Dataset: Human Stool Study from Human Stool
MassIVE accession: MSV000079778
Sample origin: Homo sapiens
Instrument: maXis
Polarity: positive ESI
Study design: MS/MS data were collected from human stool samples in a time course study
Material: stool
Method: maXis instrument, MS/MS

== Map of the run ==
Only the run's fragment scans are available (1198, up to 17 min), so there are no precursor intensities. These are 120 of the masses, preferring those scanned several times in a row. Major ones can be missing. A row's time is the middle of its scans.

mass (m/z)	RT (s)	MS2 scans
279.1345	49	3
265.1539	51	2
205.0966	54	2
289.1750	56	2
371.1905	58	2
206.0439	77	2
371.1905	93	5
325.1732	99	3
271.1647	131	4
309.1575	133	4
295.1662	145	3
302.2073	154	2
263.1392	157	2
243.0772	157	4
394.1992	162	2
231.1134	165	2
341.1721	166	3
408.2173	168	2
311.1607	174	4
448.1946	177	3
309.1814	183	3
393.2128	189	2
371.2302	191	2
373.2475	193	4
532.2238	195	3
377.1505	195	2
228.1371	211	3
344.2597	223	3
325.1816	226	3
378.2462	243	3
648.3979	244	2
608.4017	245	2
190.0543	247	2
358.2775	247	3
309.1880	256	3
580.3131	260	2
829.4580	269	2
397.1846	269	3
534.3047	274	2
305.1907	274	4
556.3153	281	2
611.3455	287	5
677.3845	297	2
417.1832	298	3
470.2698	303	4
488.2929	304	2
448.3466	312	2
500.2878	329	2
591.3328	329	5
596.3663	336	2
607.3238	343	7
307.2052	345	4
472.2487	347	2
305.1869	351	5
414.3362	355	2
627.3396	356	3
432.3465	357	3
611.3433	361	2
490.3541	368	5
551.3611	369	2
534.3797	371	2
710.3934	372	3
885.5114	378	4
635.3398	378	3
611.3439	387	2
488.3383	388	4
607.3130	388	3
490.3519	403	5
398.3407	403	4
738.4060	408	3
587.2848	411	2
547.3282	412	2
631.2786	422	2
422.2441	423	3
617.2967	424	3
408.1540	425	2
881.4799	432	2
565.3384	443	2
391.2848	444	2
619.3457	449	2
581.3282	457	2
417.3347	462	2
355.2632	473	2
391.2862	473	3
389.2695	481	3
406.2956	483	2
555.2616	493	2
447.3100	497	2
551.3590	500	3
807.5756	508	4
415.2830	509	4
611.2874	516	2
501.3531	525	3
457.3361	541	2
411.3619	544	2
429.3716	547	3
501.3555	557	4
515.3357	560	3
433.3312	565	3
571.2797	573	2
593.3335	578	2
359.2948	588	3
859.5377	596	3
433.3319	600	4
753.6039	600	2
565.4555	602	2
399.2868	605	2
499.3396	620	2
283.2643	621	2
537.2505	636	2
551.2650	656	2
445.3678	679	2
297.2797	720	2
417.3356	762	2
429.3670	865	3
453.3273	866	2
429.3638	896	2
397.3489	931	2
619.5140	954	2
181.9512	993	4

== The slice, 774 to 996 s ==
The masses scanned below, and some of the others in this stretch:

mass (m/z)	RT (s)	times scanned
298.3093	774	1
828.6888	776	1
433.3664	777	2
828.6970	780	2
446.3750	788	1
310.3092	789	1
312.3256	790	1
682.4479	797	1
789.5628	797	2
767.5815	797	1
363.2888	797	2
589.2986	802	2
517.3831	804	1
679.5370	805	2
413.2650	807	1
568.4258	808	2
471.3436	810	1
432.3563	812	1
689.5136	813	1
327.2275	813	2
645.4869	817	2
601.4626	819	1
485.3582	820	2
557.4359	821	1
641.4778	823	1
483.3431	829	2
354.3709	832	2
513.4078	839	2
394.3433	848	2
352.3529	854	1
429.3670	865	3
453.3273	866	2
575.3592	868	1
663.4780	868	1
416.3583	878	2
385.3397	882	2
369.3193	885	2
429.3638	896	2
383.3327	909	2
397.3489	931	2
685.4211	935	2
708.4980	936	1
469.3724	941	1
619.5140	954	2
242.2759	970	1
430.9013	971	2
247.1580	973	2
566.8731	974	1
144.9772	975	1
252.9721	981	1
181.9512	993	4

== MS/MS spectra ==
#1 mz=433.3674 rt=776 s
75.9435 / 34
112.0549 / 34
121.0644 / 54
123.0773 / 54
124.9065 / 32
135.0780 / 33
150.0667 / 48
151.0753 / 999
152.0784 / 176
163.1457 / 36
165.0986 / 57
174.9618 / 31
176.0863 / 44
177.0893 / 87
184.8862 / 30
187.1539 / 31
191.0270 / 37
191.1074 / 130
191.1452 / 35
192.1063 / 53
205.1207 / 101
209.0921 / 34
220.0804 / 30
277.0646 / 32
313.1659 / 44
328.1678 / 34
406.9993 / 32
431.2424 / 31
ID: Formula candidates: C28H49O3+ 0.72. If right, neutral C28H48O3, [M+H]+. Assuming C28H49O3+: fragments: 205.1207 C13H17O2+, 191.1074 C12H15O2+, 177.0893 C11H13O2+, 151.0753 C9H11O2+, 121.0644 C8H9O+.

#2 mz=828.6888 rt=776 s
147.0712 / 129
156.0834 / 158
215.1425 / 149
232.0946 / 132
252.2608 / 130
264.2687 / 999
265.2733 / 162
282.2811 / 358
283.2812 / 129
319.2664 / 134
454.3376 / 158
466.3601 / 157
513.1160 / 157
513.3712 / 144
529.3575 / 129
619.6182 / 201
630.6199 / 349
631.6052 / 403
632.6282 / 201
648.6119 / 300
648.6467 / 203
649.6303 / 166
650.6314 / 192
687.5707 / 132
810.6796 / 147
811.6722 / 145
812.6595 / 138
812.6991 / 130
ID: A weak lead: HexCer 42:1;O3, C48H93NO9, [M+H]+.
Peak assignments: 215.1425: C15H19O+ | 264.2687: C18H34N+ | 454.3376: C22H48NO8+ | 529.3575: C28H51NO8+• | 619.6182: C45H79+ | 630.6199: C42H80NO2+ | 632.6282: C42H82NO2+ | 648.6119: C45H78NO+ | 648.6467: C46H82N+ | 649.6303: C46H81O+ | 650.6314: C46H82O+• | 687.5707: C40H79O8+ | 810.6796: C48H92NO8+ loss of H2O | 812.6595: C47H90NO9+ loss of CH4

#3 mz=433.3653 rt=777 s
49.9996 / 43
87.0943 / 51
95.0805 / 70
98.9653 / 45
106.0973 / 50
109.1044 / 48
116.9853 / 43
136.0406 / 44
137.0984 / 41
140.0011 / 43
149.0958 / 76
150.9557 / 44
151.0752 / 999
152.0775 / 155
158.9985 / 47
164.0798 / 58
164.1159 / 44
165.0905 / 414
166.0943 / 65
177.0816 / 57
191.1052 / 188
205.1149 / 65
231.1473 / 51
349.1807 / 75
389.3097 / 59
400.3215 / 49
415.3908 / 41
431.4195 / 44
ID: Formula candidates: C28H49O3+ 0.16.

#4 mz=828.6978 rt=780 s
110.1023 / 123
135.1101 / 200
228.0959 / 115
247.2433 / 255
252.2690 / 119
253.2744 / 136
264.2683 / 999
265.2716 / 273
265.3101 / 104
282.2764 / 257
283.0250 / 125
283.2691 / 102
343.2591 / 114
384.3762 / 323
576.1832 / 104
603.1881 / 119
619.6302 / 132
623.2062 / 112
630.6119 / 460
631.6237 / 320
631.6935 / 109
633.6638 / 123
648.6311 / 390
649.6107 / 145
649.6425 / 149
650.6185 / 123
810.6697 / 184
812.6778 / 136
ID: A weak lead: HexCer 42:1;O3, C48H93NO9, [M+H]+. This scan alone may not settle the call.
Peak assignments: 247.2433: C18H31+ | 252.2690: C17H34N+ | 264.2683: C18H34N+ | 384.3762: C28H48+• | 630.6119: C46H78+• | 648.6311: C42H82NO3+ | 649.6107: C42H81O4+

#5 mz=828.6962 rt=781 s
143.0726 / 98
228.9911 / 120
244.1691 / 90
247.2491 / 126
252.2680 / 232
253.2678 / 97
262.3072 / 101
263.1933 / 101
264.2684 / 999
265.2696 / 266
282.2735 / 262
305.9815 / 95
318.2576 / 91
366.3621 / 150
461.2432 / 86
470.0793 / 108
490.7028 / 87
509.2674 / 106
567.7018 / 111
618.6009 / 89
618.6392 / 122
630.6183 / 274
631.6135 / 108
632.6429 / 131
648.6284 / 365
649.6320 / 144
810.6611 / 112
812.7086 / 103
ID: Probably HexCer 42:1;O3, C48H93NO9, as [M+H]+.
Peak assignments: 244.1691: C16H22NO+ | 252.2680: C17H34N+ | 264.2684: C18H34N+ | 630.6183: C42H80NO2+ | 631.6135: C46H79+ | 648.6284: C42H82NO3+ | 810.6611: C48H90O9+•

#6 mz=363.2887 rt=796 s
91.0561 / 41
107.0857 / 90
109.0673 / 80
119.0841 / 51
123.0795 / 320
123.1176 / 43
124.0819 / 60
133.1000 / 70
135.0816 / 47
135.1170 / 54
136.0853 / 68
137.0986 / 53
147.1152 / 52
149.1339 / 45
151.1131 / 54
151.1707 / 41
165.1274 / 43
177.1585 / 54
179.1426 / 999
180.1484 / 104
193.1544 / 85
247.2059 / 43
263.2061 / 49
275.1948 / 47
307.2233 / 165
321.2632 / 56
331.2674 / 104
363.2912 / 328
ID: Tentative composition C23H39O3+. This scan alone may not settle the call.
Peak assignments: 107.0857: C8H11+ | 119.0841: C9H11+ | 123.0795: C8H11O+ | 123.1176: C9H15+ | 133.1000: C10H13+ | 135.1170: C10H15+ | 165.1274: C11H17O+ | 179.1426: C12H19O+ | 247.2059: C17H27O+ | 363.2912: C23H39O3+ (precursor)

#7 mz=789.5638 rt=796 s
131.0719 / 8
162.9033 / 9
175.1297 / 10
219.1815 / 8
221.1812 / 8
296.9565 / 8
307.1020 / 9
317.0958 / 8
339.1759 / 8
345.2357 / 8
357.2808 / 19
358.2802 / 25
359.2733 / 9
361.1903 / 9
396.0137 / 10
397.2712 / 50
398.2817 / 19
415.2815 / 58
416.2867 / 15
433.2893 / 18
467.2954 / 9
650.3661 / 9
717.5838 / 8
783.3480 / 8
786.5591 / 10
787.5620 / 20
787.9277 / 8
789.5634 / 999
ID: Tentative composition C48H78NaO7+.

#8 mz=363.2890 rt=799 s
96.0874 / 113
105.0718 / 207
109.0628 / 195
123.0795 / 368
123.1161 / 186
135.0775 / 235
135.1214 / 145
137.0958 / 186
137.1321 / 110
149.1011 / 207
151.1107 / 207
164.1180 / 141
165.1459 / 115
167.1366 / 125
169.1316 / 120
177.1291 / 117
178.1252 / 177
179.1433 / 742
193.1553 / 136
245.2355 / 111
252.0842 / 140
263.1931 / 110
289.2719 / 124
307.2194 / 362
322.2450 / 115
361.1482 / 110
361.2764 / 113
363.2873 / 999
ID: Tentative composition C23H39O3+. Some main peaks are unassigned, so the spectrum may be mixed.

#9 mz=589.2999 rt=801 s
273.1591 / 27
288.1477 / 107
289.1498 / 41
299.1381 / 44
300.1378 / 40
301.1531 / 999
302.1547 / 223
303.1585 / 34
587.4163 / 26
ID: Ion C33H41N4O6+, likely [M+H]+ of C33H40N4O6; structure open.
Peak assignments: 288.1477: C19H18N3+ | 299.1381: C17H19N2O3+ | 301.1531: C17H21N2O3+
Ranked candidates for C33H40N4O6 [M+H]+: 0.25 CCC1=C(C)C(=Cc2[nH]c(Cc3[nH]c(C=C4NC(=O)C(CC)=C4C)c(C)c3CCC(=O)O)c(CCC(=O)O)c2C)NC1=O | 0.20 CCC1=C(C)C(=Cc2[nH]c(Cc3[nH]c(C=C4NC(=O)C(C)=C4CC)c(C)c3CCC(=O)O)c(CCC(=O)O)c2C)NC1=O | 0.06 CCC1=C(C)C(=O)N=C1Cc1[nH]c(Cc2[nH]c(CC3=NC(=O)C(C)=C3CC)c(C)c2CCC(=O)O)c(CCC(=O)O)c1C | 0.04 CCC1=C(C)C(=O)NC1=Cc1[nH]c(Cc2[nH]c(CC3=NC(=O)C(C)=C3CC)c(CCC(=O)O)c2C)c(C)c1CCC(=O)O | 0.45 other

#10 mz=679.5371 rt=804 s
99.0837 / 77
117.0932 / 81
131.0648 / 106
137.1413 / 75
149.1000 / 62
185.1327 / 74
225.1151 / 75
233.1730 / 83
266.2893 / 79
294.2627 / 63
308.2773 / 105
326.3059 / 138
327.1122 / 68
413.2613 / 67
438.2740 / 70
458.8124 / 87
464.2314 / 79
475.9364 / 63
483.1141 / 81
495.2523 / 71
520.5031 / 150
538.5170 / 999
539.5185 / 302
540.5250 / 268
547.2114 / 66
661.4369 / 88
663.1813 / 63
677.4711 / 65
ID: A weak lead: PE-Cer 34:0;O3, C36H75N2O7P, [M+H]+.
Peak assignments: 185.1327: C14H17+ | 233.1730: C12H25O4+ | 326.3059: C20H40NO2+ | 538.5170: C34H68NO3+

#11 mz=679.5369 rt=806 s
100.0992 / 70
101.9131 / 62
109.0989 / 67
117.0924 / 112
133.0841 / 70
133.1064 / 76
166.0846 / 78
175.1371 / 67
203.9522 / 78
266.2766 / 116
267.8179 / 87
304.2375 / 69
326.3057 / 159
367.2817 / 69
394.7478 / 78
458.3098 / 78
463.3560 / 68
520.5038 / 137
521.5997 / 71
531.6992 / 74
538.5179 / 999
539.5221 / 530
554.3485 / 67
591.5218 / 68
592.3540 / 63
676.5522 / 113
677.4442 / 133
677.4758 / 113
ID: A weak lead: PE-Cer 34:0;O3, C36H75N2O7P, [M+H]+.
Peak assignments: 326.3057: C20H40NO2+ | 463.3560: C25H52O5P+ | 538.5179: C34H68NO3+

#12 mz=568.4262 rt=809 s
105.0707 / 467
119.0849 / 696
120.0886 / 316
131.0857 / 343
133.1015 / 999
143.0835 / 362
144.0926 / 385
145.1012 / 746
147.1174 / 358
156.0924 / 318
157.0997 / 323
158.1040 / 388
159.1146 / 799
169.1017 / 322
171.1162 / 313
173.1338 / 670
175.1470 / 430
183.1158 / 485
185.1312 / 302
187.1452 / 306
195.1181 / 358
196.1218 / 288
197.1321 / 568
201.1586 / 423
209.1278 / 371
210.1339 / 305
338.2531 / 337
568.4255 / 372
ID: Small ions: 169.1017 C13H13+, 147.1174 C11H15+, 145.1012 C11H13+, 133.1015 C10H13+, 131.0857 C10H11+, 119.0849 C9H11+, 105.0707 C8H9+.

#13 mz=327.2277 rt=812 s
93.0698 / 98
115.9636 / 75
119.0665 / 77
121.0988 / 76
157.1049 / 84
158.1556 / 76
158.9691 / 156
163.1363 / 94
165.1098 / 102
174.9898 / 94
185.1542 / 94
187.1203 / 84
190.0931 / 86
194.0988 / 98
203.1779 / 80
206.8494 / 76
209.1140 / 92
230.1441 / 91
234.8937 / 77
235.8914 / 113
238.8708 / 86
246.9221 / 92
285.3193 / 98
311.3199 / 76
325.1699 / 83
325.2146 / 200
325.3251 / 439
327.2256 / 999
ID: Small ions: 93.0698 C7H9+.

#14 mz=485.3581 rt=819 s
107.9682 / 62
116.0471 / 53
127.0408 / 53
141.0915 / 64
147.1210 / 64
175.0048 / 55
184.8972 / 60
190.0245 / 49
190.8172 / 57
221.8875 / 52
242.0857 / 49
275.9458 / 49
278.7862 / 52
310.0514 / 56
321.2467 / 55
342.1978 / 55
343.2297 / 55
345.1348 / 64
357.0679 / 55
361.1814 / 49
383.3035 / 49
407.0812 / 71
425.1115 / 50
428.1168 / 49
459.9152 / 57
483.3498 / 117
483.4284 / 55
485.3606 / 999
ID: Tentative composition C29H50NaO4+. Another ion of the same compound would help confirm this.

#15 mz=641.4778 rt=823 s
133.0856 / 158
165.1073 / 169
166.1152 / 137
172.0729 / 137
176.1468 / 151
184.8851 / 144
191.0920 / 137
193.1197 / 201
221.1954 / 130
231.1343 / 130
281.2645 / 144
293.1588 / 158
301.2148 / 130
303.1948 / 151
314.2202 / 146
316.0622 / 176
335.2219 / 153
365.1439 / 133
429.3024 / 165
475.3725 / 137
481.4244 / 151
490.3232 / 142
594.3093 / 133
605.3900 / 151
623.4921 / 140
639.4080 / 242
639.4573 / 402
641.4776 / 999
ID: Tentative composition C40H65O6+. Some main peaks are unassigned, so the spectrum may be mixed.

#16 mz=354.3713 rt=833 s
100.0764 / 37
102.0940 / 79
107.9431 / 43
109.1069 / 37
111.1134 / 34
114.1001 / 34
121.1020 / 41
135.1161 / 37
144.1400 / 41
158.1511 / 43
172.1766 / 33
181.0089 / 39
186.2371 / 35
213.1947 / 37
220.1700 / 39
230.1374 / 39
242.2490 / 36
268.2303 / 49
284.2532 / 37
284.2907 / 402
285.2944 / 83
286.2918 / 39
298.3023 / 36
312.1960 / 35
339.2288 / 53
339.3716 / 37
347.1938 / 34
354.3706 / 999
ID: Tentative composition C23H48NO+.

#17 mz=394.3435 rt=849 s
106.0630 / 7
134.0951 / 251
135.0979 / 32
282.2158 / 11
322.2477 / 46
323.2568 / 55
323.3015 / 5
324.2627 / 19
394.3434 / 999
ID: [M+H]+ of C28H43N; a weak lead is DODPA, CC(C)(C)CC(C)(C)c1ccc(Nc2ccc(C(C)(C)CC(C)(C)C)cc2)cc1 or something close to it. This scan alone may not settle the call.
Peak assignments: 134.0951: C9H12N+ | 394.3434: C28H44N+ (precursor)
Ranked candidates for C28H43N [M+H]+: 0.40 DODPA, CC(C)(C)CC(C)(C)c1ccc(Nc2ccc(C(C)(C)CC(C)(C)C)cc2)cc1 | 0.03 CCC(C)CC(C)(C)c1ccc(Nc2ccc(C(C)(C)CC(C)(C)C)cc2)cc1 | 0.57 other

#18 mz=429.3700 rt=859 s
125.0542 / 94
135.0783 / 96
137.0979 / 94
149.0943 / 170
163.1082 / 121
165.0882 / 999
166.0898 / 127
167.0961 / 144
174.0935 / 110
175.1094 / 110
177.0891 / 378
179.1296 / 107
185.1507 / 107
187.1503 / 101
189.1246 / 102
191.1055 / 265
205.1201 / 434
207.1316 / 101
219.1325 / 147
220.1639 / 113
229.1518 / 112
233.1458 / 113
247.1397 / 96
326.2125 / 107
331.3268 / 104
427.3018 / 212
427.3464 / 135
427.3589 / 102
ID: Composition C29H49O2+; not identified further. This scan alone may not settle the call. Some main peaks are unassigned, so the spectrum may be mixed.

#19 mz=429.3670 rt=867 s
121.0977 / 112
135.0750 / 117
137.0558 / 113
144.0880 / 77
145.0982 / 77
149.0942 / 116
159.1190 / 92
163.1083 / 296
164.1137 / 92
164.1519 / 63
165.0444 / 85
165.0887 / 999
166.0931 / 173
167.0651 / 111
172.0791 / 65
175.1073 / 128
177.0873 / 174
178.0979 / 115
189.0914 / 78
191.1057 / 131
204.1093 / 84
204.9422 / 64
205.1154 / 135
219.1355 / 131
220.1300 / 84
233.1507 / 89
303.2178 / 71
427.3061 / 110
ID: No annotation.

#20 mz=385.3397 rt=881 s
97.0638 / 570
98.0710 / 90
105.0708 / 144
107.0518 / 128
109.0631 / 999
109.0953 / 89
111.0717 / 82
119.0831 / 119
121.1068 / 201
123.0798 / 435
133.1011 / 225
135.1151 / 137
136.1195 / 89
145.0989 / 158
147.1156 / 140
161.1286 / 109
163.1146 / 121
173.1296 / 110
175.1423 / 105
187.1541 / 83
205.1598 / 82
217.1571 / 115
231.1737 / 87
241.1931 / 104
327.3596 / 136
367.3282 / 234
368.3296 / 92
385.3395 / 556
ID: Precursor loses H2O to 367.3282. Small ions: 133.1011 C10H13+, 105.0708 C8H9+.

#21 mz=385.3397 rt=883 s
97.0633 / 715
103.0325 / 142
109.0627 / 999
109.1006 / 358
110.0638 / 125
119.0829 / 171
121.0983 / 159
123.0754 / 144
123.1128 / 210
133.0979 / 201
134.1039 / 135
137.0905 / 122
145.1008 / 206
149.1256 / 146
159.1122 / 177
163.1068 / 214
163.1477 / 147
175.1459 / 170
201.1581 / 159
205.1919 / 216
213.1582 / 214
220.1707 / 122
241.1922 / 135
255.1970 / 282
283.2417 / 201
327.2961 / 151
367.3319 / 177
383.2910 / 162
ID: Small ions: 163.1477 C12H19+, 163.1068 C6H15N2O3+, 145.1008 C11H13+, 109.1006 C8H13+.

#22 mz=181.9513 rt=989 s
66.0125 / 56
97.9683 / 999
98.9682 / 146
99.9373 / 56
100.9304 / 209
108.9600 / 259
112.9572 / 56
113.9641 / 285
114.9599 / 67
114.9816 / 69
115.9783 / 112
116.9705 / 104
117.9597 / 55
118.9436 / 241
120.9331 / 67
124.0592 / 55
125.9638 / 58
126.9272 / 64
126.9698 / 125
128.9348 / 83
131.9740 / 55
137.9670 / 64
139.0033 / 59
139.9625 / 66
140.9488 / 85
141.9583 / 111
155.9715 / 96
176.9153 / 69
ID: Reads as inorganic or metal-containing ion.

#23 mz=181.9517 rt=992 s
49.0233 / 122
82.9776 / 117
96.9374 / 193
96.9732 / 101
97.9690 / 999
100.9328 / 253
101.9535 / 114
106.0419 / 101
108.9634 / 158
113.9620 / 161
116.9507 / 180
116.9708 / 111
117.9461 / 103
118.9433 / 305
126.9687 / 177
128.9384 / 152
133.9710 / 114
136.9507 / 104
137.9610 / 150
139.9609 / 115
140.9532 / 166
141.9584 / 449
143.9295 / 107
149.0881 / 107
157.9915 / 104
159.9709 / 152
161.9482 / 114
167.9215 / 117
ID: Reads as inorganic or metal-containing ion. This scan alone may not settle the call.

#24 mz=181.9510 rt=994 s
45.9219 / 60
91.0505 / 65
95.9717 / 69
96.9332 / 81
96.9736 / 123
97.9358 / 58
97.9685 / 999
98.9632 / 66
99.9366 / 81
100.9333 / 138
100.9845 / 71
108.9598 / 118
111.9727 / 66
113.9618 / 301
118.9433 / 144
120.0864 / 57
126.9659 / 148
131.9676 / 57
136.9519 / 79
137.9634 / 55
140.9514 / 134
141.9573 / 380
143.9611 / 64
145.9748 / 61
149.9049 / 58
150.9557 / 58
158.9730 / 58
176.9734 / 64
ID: Reads as inorganic or metal-containing ion. This scan alone may not settle the call.

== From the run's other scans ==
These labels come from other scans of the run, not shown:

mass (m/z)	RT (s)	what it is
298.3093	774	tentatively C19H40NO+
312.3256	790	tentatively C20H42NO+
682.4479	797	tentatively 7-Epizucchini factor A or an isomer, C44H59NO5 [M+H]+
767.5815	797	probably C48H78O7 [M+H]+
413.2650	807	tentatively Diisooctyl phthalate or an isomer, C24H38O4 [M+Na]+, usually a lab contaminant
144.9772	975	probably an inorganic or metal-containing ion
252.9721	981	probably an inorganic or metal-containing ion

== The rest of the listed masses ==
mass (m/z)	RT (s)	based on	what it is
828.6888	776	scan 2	tentatively HexCer 42:1;O3, C48H93NO9 [M+H]+
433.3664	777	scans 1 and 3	no label
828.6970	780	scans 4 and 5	likely HexCer 42:1;O3, C48H93NO9 [M+H]+
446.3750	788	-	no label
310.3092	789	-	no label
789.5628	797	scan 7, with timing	probably [M+Na]+ of the molecule that gives 767.5815 (C48H78O7)
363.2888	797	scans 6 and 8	tentatively C23H39O3+
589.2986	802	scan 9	probably C33H40N4O6 [M+H]+
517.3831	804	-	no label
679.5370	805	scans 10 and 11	tentatively PE-Cer 34:0;O3, C36H75N2O7P [M+H]+
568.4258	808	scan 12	no label
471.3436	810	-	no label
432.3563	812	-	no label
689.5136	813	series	likely an ethoxylated polymer, in a series with steps of C2H4O
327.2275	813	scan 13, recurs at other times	no label (perhaps background, or a peak's tail)
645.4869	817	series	likely an ethoxylated polymer, in a series with steps of C2H4O
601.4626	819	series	likely an ethoxylated polymer, in a series with steps of C2H4O
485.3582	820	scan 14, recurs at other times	tentatively C29H50NaO4+ (perhaps background, or a peak's tail)
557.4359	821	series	likely an ethoxylated polymer, in a series with steps of C2H4O
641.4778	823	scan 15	tentatively C40H65O6+ (the spectrum may be mixed)
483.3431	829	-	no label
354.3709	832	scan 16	tentatively C23H48NO+
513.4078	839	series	likely an ethoxylated polymer, in a series with steps of C2H4O
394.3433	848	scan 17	tentatively DODPA or an isomer, C28H43N [M+H]+, usually a lab contaminant
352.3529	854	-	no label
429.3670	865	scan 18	probably C29H49O2+ (the spectrum may be mixed)
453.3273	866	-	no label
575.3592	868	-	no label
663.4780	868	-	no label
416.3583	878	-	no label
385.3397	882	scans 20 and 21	no label
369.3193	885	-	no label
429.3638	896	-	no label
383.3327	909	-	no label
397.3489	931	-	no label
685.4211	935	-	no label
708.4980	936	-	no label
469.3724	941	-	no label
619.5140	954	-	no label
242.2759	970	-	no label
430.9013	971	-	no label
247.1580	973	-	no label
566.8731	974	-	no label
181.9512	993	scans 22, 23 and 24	probably an inorganic or metal-containing ion

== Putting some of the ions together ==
- At 797 s, 2 masses probably come from one molecule, C48H78O7: 767.5815 [M+H]+ and 789.5628 [M+Na]+.